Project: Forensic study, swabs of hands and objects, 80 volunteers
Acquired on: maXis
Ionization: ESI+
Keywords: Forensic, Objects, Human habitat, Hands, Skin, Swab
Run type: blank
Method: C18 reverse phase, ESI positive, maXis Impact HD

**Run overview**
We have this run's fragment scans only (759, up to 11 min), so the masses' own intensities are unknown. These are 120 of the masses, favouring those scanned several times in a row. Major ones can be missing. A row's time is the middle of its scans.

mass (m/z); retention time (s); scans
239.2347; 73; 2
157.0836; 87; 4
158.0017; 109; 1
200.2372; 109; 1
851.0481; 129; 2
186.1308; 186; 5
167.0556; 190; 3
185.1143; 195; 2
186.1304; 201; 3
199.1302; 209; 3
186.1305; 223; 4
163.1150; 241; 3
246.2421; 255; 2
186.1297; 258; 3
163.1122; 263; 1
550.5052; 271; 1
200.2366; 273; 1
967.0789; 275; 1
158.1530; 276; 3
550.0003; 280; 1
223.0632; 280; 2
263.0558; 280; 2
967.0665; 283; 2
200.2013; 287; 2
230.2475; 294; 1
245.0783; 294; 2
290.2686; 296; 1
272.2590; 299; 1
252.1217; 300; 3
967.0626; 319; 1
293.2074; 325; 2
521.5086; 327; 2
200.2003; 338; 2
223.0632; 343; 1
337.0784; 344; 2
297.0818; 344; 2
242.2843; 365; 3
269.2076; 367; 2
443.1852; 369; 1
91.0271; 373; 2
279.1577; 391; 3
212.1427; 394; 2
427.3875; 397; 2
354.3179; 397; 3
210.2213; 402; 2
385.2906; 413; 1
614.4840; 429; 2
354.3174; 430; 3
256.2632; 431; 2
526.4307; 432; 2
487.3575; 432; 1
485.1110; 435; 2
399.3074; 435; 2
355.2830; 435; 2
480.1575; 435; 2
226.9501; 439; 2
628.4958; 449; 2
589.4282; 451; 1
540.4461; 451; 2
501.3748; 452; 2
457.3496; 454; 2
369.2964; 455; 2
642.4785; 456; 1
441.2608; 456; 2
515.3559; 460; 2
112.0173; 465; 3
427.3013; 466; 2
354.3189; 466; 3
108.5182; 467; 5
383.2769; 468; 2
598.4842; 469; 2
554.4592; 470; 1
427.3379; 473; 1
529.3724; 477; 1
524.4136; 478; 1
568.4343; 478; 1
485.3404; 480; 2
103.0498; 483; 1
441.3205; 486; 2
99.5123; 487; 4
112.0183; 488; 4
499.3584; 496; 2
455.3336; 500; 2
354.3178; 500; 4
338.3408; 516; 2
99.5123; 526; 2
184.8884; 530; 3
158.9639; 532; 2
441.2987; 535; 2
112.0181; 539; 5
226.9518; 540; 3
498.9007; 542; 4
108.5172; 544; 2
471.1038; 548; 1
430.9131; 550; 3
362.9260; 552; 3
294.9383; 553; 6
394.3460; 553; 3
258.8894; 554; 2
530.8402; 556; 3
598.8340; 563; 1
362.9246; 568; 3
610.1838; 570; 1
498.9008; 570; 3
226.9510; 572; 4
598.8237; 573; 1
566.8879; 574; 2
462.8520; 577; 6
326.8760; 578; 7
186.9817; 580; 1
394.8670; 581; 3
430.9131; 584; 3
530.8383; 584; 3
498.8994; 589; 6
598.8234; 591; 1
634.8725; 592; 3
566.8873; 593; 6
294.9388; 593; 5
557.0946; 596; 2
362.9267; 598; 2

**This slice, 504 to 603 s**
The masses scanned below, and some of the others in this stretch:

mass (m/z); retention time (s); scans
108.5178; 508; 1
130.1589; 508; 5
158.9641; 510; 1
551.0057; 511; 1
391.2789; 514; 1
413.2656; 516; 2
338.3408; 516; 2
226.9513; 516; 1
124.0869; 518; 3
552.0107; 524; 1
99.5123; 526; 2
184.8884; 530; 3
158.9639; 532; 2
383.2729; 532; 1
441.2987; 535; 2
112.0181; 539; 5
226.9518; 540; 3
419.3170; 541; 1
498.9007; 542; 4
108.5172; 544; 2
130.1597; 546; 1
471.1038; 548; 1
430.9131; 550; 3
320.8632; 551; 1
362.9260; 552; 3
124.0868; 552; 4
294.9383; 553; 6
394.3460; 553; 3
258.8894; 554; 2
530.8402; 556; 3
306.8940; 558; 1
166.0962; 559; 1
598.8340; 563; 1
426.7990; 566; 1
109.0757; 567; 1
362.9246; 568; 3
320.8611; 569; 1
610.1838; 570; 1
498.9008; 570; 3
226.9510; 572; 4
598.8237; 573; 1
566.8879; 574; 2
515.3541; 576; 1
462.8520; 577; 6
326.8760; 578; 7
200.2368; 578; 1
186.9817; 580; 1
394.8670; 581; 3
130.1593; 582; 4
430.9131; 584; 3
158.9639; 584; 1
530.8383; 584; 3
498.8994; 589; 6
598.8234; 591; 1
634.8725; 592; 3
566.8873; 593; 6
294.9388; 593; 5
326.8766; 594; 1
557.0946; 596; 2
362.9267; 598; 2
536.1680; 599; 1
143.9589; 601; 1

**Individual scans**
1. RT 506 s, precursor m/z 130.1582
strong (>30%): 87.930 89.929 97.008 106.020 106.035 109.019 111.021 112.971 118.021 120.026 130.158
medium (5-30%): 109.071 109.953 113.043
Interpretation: Tentative composition C8H20N+. A better scan would help confirm this. Much of the strong signal is not assigned to this ion.

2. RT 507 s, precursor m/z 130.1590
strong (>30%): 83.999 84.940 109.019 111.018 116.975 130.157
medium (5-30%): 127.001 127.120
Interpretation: Tentative composition C8H20N+. Much of the strong signal is not assigned to this ion.

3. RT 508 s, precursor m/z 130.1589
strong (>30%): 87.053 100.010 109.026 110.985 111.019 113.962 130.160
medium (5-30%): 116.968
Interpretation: Tentative composition C8H20N+. Much of the strong signal is not assigned to this ion.

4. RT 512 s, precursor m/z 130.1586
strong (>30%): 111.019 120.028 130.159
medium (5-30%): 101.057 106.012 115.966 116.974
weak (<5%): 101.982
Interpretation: Tentative composition C8H20N+. Much of the strong signal is not assigned to this ion.

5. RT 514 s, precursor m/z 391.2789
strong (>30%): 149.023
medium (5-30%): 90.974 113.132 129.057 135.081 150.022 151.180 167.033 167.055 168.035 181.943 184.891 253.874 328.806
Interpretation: No annotation.

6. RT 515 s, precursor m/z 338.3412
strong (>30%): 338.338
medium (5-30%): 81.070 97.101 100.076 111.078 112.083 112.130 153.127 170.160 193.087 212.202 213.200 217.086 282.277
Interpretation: Tentative composition C22H44NO+.

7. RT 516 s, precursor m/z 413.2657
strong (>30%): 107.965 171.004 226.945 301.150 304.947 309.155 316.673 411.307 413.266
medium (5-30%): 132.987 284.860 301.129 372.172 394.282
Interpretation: Tentative composition C24H38NaO4+. A better scan would help confirm this. Much of the strong signal is not assigned to this ion.

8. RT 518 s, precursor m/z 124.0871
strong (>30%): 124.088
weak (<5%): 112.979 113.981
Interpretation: Tentative composition C6H10N3+. A better scan would help confirm this.

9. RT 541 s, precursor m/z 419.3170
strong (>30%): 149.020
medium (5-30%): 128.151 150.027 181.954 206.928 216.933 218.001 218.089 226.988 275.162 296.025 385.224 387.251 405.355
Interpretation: Tentative composition C26H43O4+. A better scan would help confirm this. Much of the strong signal is not assigned to this ion.

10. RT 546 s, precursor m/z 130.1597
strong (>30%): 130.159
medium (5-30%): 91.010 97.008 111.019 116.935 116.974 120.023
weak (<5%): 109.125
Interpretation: Tentative composition C8H20N+.

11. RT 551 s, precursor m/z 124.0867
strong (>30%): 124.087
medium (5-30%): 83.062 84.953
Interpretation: Tentative composition C6H10N3+. A better scan would help confirm this.

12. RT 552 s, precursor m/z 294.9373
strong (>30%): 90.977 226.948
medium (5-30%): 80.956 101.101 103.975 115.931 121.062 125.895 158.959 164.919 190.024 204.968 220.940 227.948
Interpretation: Likely salt cluster ion. A better scan would help confirm this. Confidence 0.77.

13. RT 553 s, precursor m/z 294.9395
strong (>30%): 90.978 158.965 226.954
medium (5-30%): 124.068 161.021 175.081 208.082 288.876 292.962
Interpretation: Likely salt cluster ion. A better scan would help confirm this. Confidence 0.74.

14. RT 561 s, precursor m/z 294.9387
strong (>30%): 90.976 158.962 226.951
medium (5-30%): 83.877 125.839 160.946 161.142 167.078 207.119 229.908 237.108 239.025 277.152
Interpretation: Likely salt cluster ion. Confidence 0.80.

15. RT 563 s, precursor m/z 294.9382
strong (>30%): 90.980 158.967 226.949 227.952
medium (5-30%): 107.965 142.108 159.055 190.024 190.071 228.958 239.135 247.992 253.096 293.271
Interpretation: Likely salt cluster ion. A better scan would help confirm this. Confidence 0.78.

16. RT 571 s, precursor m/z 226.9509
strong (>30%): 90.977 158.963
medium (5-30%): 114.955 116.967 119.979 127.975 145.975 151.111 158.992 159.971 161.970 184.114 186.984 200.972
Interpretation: Likely salt cluster ion. Confidence 0.80.

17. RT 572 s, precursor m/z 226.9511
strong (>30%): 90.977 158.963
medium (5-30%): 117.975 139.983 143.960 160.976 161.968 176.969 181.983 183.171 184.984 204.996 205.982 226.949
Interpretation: Likely salt cluster ion. Confidence 0.80.

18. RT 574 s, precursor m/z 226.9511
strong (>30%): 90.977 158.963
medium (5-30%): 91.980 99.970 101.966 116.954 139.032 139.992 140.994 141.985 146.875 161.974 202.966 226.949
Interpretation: Likely salt cluster ion. Confidence 0.80.

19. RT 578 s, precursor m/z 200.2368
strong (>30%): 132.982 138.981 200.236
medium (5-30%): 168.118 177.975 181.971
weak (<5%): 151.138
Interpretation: Tentative composition C13H30N+. Much of the strong signal is not assigned to this ion.

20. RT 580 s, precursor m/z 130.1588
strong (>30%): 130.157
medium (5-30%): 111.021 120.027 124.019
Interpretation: Tentative composition C8H20N+.

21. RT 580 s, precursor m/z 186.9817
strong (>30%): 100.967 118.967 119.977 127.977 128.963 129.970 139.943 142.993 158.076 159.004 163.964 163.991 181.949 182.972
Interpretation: Losses from the precursor: CO2 to 142.993.

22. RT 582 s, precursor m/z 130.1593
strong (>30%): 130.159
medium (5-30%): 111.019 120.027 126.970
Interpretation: Tentative composition C8H20N+. A better scan would help confirm this.

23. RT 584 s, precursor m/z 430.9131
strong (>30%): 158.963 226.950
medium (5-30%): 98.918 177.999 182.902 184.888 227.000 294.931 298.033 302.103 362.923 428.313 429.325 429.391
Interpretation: Likely salt cluster ion. A better scan would help confirm this. Confidence 0.53.

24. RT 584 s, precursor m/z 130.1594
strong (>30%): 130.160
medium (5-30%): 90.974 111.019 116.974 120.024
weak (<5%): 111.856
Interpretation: Tentative composition C8H20N+. A better scan would help confirm this.

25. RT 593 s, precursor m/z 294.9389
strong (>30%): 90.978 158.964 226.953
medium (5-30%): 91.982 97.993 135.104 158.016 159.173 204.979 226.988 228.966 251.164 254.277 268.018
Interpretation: Likely salt cluster ion. Confidence 0.80.

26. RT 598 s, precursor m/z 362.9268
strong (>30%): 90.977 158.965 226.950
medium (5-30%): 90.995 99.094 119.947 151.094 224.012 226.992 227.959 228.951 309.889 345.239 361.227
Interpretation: Likely salt cluster ion. A better scan would help confirm this. Confidence 0.78.

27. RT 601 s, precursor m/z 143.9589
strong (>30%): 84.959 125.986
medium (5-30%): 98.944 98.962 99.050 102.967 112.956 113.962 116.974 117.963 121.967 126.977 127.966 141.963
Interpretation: Likely inorganic or metal-containing ion. A better scan would help confirm this. Confidence 0.77.

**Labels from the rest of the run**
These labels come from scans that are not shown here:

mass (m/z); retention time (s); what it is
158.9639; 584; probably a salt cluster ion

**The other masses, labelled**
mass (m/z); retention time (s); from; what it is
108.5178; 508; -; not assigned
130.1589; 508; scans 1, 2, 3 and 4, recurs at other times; tentatively C8H20N+ (the spectrum may be mixed) (perhaps background, or a peak's tail)
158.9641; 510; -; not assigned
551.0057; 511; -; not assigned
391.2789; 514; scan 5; not assigned
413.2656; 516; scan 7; tentatively C24H38NaO4+ (the spectrum may be mixed)
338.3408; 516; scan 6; tentatively C22H44NO+
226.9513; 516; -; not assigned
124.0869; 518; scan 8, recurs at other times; tentatively C6H10N3+ (perhaps background, or a peak's tail)
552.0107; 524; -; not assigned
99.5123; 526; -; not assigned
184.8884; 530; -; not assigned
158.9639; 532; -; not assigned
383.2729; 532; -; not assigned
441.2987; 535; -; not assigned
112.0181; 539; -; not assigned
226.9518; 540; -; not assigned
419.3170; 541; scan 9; tentatively C26H43O4+ (the spectrum may be mixed)
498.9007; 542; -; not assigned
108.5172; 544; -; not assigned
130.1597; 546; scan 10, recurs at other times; tentatively C8H20N+ (perhaps background, or a peak's tail)
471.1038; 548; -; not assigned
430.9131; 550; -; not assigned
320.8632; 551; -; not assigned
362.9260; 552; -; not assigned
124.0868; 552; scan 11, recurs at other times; tentatively C6H10N3+ (perhaps background, or a peak's tail)
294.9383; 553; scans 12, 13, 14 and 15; probably a salt cluster ion
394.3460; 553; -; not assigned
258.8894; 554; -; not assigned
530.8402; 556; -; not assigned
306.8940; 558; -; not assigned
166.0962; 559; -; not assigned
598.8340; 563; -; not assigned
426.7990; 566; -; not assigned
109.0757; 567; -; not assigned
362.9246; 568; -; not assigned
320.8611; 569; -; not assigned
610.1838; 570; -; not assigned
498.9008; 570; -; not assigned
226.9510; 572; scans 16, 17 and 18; probably a salt cluster ion
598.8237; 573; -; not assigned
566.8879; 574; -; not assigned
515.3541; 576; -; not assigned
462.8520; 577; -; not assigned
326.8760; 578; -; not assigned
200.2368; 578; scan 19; tentatively C13H30N+ (the spectrum may be mixed)
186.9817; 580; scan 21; not assigned
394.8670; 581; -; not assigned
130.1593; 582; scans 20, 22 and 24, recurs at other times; tentatively C8H20N+ (perhaps background, or a peak's tail)
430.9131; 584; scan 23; probably a salt cluster ion
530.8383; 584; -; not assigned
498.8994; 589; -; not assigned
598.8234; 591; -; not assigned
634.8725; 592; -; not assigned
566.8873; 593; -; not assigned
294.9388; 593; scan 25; probably a salt cluster ion
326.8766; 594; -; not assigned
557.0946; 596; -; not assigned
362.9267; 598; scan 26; probably a salt cluster ion
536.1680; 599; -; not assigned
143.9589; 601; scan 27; probably an inorganic or metal-containing ion